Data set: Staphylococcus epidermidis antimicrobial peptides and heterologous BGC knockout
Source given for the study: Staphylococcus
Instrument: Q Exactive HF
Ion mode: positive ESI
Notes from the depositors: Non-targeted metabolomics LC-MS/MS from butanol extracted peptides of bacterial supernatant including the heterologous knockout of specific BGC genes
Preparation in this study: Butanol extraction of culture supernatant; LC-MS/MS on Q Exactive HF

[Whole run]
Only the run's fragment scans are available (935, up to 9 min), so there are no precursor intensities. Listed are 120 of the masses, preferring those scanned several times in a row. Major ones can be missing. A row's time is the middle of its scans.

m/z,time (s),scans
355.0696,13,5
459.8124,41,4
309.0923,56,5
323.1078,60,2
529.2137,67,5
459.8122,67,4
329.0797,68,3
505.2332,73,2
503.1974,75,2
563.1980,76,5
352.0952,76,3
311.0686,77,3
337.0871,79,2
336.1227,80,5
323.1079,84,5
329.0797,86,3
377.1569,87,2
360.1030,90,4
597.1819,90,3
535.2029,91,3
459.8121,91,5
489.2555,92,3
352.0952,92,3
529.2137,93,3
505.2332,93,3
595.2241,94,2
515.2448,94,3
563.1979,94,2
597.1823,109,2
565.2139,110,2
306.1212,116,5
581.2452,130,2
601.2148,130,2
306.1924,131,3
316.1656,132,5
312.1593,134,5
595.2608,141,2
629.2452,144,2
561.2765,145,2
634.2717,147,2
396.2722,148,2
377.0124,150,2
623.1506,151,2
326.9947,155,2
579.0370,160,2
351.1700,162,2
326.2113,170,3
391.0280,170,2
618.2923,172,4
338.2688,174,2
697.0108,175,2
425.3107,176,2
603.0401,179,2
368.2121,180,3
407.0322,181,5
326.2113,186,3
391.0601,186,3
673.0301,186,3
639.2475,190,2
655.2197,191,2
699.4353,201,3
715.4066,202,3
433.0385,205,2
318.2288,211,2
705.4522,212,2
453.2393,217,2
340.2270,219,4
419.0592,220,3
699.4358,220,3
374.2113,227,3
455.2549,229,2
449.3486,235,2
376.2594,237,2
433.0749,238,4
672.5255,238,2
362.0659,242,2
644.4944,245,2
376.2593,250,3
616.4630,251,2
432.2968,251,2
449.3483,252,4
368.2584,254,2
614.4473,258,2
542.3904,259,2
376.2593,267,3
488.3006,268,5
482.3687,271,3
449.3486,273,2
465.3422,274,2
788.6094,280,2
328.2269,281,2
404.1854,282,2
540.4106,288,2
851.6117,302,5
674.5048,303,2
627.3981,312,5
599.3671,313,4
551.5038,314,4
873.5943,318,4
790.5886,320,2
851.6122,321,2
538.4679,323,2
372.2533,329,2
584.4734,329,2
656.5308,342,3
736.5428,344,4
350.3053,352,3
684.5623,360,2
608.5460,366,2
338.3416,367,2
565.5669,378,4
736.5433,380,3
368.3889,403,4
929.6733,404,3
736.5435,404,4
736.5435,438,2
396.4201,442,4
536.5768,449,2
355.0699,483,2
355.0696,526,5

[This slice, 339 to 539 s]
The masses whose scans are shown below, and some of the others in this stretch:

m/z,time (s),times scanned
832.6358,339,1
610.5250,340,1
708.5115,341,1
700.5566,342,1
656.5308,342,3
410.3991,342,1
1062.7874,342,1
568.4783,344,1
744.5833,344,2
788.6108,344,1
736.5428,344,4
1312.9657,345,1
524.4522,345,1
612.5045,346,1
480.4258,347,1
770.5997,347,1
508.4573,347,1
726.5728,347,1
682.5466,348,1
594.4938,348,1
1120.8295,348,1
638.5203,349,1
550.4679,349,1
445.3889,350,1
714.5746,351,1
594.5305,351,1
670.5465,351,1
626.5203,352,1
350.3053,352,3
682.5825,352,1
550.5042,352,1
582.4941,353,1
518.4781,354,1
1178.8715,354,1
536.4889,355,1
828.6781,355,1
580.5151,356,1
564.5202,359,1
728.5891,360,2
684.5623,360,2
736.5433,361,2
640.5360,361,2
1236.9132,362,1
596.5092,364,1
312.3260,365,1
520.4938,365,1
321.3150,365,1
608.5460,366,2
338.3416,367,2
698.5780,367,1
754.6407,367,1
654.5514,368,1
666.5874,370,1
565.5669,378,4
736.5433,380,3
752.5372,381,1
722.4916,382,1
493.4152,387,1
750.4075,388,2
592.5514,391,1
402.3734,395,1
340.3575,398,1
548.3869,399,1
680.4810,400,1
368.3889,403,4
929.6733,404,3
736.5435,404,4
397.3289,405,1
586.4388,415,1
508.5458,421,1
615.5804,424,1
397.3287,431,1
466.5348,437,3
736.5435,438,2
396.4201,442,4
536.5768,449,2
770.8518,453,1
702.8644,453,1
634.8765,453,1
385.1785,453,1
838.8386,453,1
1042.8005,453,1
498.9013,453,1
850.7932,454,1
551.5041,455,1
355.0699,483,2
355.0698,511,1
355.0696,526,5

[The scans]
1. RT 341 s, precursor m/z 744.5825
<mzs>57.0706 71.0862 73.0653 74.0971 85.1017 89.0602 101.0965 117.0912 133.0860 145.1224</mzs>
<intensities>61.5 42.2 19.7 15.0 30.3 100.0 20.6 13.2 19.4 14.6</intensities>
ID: Peaks explained: 89.0602 C4H9O2+, 57.0706 C4H9+. Likely formula C38H78O12 ([M+NH4]+, ion C38H82NO12+).
Ranked candidates for C38H78O12 [M+NH4]+: CCCCCCCCCCCCCCCCOCCOCCOCCOCCOCCOCCOCCOCCOCCOCCOCCO (44%) | other (56%)

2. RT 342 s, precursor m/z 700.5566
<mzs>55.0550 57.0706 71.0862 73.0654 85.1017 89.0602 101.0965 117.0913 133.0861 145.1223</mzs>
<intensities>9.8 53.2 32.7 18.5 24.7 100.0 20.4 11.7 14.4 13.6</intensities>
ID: Fragments: 89.0602 C4H9O2+, 57.0706 C4H9+. Likely formula C36H74O11 ([M+NH4]+, ion C36H78NO11+). Class: Organooxygen compounds.
Ranked candidates for C36H74O11 [M+NH4]+: CCCCCCCCCCCCCCCCOCCOCCOCCOCCOCCOCCOCCOCCOCCOCCO (51%) | other (49%)

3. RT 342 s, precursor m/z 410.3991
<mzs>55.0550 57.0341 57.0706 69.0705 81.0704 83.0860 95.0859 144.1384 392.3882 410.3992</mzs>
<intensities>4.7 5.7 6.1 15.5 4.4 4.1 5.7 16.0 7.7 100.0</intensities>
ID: Peaks explained: 144.1384 C8H18NO+, 69.0705 C5H9+, 57.0706 C4H9+. Likely formula C26H51NO2 ([M+H]+, ion C26H52NO2+).

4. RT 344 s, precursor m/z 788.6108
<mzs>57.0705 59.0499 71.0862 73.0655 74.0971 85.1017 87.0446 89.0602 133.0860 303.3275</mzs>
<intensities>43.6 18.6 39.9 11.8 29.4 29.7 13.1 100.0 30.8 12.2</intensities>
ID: Fragment formulas: 133.0860 C6H13O3+, 89.0602 C4H9O2+, 71.0862 C5H11+, 57.0705 C4H9+. The ion is C40H86NO13+.

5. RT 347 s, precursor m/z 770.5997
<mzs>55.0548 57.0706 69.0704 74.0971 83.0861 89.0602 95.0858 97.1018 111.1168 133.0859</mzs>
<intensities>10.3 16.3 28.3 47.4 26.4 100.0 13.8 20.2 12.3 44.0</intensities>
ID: The ion is C40H84NO12+. Another ion of the same compound would help confirm this.

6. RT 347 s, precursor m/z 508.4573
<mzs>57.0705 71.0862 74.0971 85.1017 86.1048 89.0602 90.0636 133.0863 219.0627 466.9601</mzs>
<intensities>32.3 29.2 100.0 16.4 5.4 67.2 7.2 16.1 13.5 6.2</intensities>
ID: Assigned product ions: 71.0862 C5H11+, 57.0705 C4H9+. The ion is C28H62NO6+.

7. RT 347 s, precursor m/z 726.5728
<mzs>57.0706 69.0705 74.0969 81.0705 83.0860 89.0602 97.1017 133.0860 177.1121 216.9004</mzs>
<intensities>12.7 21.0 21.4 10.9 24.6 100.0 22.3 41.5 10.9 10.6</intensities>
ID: Fragment formulas: 97.1017 C7H13+, 83.0860 C6H11+, 69.0705 C5H9+. The ion is C38H80NO11+.

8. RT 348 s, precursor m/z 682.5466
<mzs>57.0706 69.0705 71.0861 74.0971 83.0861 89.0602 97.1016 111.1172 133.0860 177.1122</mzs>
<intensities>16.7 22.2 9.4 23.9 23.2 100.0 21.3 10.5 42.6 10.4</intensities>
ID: Peaks explained: 97.1016 C7H13+, 83.0861 C6H11+, 69.0705 C5H9+, 57.0706 C4H9+. The ion is C36H76NO10+. Class: Organooxygen compounds.

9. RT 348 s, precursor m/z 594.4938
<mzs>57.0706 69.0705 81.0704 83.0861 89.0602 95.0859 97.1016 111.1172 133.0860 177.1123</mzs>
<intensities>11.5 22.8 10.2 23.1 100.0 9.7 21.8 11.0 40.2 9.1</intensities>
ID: Fragments: 97.1016 C7H13+, 83.0861 C6H11+, 69.0705 C5H9+, 57.0706 C4H9+. [M+NH4]+ of C32H64O8; a weak lead is CCCCCCCCC=CCCCCCCCCOCCOCCOCCOCCOCCOCCOCCO or something close to it.

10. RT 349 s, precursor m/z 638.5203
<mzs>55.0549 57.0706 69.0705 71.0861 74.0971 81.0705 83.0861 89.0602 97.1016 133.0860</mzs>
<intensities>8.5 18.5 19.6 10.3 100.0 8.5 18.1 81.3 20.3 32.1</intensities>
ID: Fragments: 97.1016 C7H13+, 83.0861 C6H11+, 69.0705 C5H9+, 57.0706 C4H9+. The ion is C34H72NO9+.

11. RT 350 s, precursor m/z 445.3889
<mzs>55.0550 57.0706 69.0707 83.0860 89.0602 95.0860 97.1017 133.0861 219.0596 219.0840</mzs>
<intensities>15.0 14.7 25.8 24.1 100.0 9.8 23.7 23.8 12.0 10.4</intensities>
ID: Assigned product ions: 97.1017 C7H13+, 83.0860 C6H11+, 69.0707 C5H9+. [M+H]+ of C26H52O5; a weak lead is 2-[2-[2-(2-octadec-9-enoxyethoxy)ethoxy]ethoxy]ethanol, CCCCCCCCC=CCCCCCCCCOCCOCCOCCOCCO or something close to it.

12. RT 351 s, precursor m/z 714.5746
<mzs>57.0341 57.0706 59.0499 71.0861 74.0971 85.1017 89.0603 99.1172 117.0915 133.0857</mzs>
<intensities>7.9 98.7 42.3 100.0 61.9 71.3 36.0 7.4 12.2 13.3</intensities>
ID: Peaks explained: 85.1017 C6H13+, 71.0861 C5H11+, 57.0706 C4H9+. The ion is C37H80NO11+.

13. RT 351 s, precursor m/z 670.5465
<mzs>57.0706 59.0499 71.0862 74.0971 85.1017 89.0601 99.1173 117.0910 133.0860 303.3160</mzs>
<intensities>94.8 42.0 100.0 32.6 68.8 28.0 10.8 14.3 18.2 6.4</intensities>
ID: Fragment formulas: 71.0862 C5H11+, 57.0706 C4H9+. The ion is C35H76NO10+. Class: Organooxygen compounds.

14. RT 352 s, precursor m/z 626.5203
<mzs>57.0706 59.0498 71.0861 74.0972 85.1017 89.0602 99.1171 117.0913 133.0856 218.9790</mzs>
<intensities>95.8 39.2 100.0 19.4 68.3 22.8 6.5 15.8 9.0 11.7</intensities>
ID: Assigned ions: 117.0913 C6H13O2+, 99.1171 C7H15+, 85.1017 C6H13+, 71.0861 C5H11+, 59.0498 C3H7O+, 57.0706 C4H9+. [M+NH4]+ of C33H68O9; a weak lead is CCCCCCCCCCCCCCOCC(C)OCC(C)OCC(C)OCCOCCOCCOCCOCCO or something close to it.

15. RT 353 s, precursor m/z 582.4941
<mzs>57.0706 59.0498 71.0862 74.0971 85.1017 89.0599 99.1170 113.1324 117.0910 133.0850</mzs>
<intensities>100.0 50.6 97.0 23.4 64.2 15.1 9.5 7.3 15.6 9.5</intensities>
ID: Peaks explained: 71.0862 C5H11+, 57.0706 C4H9+. The ion is C31H68NO8+.

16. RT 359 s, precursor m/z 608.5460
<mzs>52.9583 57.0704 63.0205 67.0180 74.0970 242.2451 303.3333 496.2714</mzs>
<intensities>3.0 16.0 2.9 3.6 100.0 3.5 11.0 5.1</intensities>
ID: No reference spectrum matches. No confident formula. Fragments with one fitting formula: 74.0970 C4H12N+, 57.0704 C4H9+.

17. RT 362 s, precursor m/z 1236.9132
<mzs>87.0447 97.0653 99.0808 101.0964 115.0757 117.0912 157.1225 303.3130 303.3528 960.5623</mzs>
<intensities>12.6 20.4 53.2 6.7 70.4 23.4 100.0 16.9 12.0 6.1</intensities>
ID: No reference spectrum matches. No confident formula. Fragments with one fitting formula: 157.1225 C9H17O2+, 117.0912 C6H13O2+, 115.0757 C6H11O2+, 99.0808 C6H11O+, 97.0653 C6H9O+.

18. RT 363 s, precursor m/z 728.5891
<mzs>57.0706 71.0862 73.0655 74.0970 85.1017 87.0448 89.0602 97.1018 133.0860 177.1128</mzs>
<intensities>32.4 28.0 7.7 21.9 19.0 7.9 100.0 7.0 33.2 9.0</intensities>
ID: Peaks explained: 97.1018 C7H13+, 87.0448 C4H7O2+, 85.1017 C6H13+, 73.0655 C4H9O+, 71.0862 C5H11+, 57.0706 C4H9+. The ion is C38H82NO11+.

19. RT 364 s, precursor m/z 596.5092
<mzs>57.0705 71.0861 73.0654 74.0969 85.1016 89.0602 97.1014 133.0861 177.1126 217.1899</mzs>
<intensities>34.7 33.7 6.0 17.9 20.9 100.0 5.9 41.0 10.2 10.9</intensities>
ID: Likely formula C32H66O8 ([M+NH4]+, ion C32H70NO8+). Class: Organooxygen compounds.
Ranked candidates for C32H66O8 [M+NH4]+: CCCCCCCCCCCCCCCCCCOCCOCCOCCOCCOCCOCCOCCO (51%) | other (49%)

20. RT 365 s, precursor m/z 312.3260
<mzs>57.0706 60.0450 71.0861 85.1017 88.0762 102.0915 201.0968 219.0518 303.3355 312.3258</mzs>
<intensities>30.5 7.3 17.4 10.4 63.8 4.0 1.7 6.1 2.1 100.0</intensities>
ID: Likely formula C20H41NO ([M+H]+, ion C20H42NO+).
Ranked candidates for C20H41NO [M+H]+: N-hexadecylbutanamide, CCCCCCCCCCCCCCCCNC(=O)CCC (35%) | N-hexadecyl-2-methylpropanamide, CCCCCCCCCCCCCCCCNC(=O)C(C)C (4%) | other (61%)

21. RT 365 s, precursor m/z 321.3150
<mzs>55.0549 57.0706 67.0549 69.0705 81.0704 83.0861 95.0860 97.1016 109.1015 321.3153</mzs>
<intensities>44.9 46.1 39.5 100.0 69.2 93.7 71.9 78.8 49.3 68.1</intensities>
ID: Assigned product ions: 83.0861 C6H11+, 69.0705 C5H9+. The ion is C22H41O+.

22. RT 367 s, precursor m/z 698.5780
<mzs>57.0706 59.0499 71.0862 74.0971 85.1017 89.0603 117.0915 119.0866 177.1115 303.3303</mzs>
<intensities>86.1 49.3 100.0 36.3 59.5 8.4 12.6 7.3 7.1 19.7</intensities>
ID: Assigned product ions: 71.0862 C5H11+, 57.0706 C4H9+. The ion is C37H80NO10+.

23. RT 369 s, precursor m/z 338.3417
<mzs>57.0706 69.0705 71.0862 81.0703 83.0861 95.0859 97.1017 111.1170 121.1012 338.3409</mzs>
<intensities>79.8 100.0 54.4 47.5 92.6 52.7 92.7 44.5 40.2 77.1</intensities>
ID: Assigned product ions: 97.1017 C7H13+, 69.0705 C5H9+. [M+H]+ of FA 22:1 amide, C22H43NO; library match, given at the level the spectrum supports. The chain is known only by its carbons and double bonds.

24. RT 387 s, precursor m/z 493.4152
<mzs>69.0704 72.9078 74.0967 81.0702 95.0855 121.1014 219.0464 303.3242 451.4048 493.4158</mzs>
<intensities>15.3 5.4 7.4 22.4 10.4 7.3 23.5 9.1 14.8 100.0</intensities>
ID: Assigned product ions: 81.0702 C6H9+, 69.0704 C5H9+. Best ion formula, uncertain: C33H53N2O+.
Ranked candidates for C33H52N2O [M+H]+: CC(C)CCCC(C)C1CCC2C3CC=C4CC(Oc5ccc(N)cc5N)CCC4(C)C3CCC12C (13%) | other (87%)

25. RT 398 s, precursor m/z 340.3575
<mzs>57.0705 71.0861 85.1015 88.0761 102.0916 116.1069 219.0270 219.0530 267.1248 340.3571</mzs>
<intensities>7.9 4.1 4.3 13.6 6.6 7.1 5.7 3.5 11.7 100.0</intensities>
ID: Likely formula C22H45NO ([M+H]+, ion C22H46NO+). Class: Fatty Acyls.
Ranked candidates for C22H45NO [M+H]+: Docosanamide, CCCCCCCCCCCCCCCCCCCCCC(N)=O (29%) | other (71%)

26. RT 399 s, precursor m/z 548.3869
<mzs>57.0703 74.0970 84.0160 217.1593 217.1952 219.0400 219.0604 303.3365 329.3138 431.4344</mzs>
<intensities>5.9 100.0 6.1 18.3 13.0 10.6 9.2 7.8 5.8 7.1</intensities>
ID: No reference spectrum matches. No confident formula. Fragments with one fitting formula: 74.0970 C4H12N+, 57.0703 C4H9+.

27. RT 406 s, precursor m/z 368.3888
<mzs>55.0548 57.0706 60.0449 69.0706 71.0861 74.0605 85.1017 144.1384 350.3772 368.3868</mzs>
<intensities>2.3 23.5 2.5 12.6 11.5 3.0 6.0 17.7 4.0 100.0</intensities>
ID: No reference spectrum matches. No confident formula. Fragments with one fitting formula: 144.1384 C8H18NO+, 85.1017 C6H13+, 74.0605 C3H8NO+, 71.0861 C5H11+, 69.0706 C5H9+.

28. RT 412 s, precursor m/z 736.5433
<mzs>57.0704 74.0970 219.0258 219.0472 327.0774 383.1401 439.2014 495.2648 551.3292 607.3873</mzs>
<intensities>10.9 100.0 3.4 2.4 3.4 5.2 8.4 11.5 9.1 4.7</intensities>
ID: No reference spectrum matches. No confident formula. Fragments with one fitting formula: 74.0970 C4H12N+, 57.0704 C4H9+.

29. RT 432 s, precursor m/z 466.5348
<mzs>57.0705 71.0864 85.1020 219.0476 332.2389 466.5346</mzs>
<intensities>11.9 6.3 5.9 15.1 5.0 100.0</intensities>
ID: Fragment formulas: 71.0864 C5H11+, 57.0705 C4H9+. The ion is C32H68N+. Class: Organonitrogen compounds.

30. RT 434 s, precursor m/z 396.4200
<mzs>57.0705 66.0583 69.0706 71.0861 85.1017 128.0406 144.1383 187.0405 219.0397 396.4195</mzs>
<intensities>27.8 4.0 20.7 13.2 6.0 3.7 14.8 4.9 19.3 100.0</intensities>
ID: Peaks explained: 144.1383 C8H18NO+, 71.0861 C5H11+, 69.0706 C5H9+, 57.0705 C4H9+. Best ion formula, uncertain: C26H54NO+.

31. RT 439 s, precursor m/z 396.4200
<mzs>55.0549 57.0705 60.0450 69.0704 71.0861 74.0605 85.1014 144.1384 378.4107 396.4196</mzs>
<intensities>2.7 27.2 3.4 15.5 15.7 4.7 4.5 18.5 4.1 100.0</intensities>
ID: Fragment formulas: 144.1384 C8H18NO+, 71.0861 C5H11+, 57.0705 C4H9+. The ion is C26H54NO+.

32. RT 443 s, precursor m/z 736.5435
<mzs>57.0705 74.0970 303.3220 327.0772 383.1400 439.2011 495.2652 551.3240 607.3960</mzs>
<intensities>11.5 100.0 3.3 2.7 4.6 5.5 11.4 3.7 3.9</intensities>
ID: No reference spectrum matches. No confident formula. Fragments with one fitting formula: 74.0970 C4H12N+, 57.0705 C4H9+.

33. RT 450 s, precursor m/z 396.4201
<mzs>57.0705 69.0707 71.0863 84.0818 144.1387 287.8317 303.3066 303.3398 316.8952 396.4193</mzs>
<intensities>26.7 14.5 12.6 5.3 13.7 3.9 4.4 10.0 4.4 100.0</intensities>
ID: Assigned ions: 144.1387 C8H18NO+, 69.0707 C5H9+, 57.0705 C4H9+. Likely formula C26H53NO ([M+H]+, ion C26H54NO+).
Ranked candidates for C26H53NO [M+H]+: N-octadecyloctanamide, CCCCCCCCCCCCCCCCCCNC(=O)CCCCCCC (13%) | other (87%)

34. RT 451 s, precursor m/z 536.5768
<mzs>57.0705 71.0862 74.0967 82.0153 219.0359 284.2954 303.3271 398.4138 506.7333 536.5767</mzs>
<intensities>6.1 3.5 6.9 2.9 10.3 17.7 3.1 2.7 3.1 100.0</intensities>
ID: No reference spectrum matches. No confident formula. Fragments with one fitting formula: 74.0967 C4H12N+, 71.0862 C5H11+, 57.0705 C4H9+.

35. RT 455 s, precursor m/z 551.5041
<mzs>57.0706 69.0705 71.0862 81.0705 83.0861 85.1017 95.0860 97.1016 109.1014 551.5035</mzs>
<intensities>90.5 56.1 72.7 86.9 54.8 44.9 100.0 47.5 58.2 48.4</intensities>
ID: Assigned ions: 95.0860 C7H11+, 81.0705 C6H9+, 71.0862 C5H11+, 57.0706 C4H9+. Best ion formula, uncertain: C35H67O4+.

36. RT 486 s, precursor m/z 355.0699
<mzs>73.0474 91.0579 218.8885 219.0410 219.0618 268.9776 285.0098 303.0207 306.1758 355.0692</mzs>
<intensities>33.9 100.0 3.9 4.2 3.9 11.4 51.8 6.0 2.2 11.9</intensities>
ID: Reads as siloxane background ion.

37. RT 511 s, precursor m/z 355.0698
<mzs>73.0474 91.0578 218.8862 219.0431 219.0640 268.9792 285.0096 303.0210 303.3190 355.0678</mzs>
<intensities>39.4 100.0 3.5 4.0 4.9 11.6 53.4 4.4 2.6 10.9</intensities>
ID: Reads as siloxane background ion.

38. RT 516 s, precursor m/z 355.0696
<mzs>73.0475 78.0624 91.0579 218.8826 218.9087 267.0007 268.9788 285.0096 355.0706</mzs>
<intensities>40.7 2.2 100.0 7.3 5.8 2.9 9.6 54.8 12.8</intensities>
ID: Reads as siloxane background ion.

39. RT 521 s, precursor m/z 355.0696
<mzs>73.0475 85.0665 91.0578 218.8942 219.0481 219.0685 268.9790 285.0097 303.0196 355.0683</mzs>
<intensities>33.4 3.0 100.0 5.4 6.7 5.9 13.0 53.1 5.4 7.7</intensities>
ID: Reads as siloxane background ion.

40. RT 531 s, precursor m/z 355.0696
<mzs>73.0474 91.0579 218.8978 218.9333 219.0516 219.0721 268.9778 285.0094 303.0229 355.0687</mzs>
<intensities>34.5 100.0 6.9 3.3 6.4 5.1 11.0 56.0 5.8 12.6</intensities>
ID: Reads as siloxane background ion.

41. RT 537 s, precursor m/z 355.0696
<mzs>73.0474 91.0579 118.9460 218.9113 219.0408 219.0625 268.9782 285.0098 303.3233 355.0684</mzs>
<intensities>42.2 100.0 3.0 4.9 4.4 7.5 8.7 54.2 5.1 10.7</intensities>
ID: Reads as siloxane background ion.

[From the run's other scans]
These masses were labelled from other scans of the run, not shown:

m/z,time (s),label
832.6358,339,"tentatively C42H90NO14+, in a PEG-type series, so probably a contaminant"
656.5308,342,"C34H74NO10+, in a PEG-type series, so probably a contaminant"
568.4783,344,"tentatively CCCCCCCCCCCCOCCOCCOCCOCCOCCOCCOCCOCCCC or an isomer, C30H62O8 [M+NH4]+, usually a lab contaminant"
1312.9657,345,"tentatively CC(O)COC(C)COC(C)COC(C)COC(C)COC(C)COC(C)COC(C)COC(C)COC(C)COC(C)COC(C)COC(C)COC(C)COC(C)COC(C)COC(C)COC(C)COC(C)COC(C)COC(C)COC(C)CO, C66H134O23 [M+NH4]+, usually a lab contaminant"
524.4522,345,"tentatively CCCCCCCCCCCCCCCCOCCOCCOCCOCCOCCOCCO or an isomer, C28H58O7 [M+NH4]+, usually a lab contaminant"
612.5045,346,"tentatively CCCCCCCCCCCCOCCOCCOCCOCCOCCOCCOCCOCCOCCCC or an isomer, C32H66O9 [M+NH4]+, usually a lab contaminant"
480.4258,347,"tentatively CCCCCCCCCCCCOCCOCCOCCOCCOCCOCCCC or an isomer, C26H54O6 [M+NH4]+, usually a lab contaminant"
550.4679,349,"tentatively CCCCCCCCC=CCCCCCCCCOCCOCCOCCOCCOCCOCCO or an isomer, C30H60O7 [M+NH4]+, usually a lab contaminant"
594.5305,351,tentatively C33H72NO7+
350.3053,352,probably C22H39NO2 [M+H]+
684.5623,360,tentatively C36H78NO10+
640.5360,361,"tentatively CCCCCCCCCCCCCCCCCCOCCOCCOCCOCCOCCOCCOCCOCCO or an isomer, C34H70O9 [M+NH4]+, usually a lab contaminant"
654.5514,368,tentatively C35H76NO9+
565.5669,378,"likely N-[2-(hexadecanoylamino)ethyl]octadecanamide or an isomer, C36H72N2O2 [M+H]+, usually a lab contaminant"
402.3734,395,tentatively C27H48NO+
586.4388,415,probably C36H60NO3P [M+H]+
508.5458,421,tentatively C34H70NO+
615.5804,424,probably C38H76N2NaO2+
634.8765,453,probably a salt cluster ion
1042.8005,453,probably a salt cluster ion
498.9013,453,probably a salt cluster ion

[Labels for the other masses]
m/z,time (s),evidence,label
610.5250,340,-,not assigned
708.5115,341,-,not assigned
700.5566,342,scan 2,"probably C36H74O11 [M+NH4]+, in a PEG-type series, so probably a contaminant"
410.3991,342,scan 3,probably C26H51NO2 [M+H]+
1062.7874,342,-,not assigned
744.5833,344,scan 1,"probably C38H78O12 [M+NH4]+, in a PEG-type series, so probably a contaminant"
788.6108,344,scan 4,"C40H86NO13+, in a PEG-type series, so probably a contaminant"
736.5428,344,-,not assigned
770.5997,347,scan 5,probably C40H84NO12+
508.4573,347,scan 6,C28H62NO6+
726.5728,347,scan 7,C38H80NO11+
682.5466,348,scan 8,C36H76NO10+
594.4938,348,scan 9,"tentatively CCCCCCCCC=CCCCCCCCCOCCOCCOCCOCCOCCOCCOCCO or an isomer, C32H64O8 [M+NH4]+, usually a lab contaminant"
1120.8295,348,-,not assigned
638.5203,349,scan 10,C34H72NO9+
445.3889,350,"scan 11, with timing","tentatively 2-[2-[2-(2-octadec-9-enoxyethoxy)ethoxy]ethoxy]ethanol or an isomer, C26H52O5 [M+H]+, usually a lab contaminant, though it may just be [M+H-H2O]+ of the molecule that gives 480.4258 (tentatively CCCCCCCCCCCCOCCOCCOCCOCCOCCOCCCC or an isomer), usually a lab contaminant"
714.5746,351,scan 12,C37H80NO11+
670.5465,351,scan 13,C35H76NO10+
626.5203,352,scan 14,"tentatively CCCCCCCCCCCCCCOCC(C)OCC(C)OCC(C)OCCOCCOCCOCCOCCO or an isomer, C33H68O9 [M+NH4]+, usually a lab contaminant"
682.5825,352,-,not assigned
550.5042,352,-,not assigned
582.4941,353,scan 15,C31H68NO8+
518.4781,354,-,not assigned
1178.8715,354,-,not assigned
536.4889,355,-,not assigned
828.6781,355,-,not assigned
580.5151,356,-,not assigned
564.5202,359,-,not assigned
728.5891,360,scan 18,C38H82NO11+
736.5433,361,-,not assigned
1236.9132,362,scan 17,not assigned
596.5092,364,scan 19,probably C32H66O8 [M+NH4]+
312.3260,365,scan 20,probably C20H41NO [M+H]+
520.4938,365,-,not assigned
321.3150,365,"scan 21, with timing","probably [M+H-NH3]+ of the molecule that gives 338.3416 (putatively FA 22:1 amide), usually a lab contaminant"
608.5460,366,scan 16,not assigned
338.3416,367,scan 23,"putatively FA 22:1 amide, C22H43NO [M+H]+, usually a lab contaminant"
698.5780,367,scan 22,C37H80NO10+
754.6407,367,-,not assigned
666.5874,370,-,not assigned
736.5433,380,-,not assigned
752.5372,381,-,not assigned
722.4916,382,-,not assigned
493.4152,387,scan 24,tentatively C33H53N2O+
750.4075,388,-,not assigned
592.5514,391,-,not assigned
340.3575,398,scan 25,probably C22H45NO [M+H]+
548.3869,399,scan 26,not assigned
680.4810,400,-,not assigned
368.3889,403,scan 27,not assigned
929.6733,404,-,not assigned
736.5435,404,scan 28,not assigned
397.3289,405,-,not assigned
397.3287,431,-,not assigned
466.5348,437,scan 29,C32H68N+
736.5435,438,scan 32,not assigned
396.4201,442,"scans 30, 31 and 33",probably C26H53NO [M+H]+
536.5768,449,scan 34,not assigned
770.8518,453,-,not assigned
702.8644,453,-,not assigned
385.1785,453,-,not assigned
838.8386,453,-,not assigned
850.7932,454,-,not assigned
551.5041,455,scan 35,tentatively C35H67O4+
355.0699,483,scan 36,probably a siloxane background ion
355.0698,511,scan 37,probably a siloxane background ion
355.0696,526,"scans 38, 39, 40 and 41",probably a siloxane background ion

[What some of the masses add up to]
- At 367 s, 2 masses probably come from one molecule, putatively FA 22:1 amide (C22H43NO), usually a lab contaminant: 338.3416 [M+H]+ and 321.3150 [M+H-NH3]+.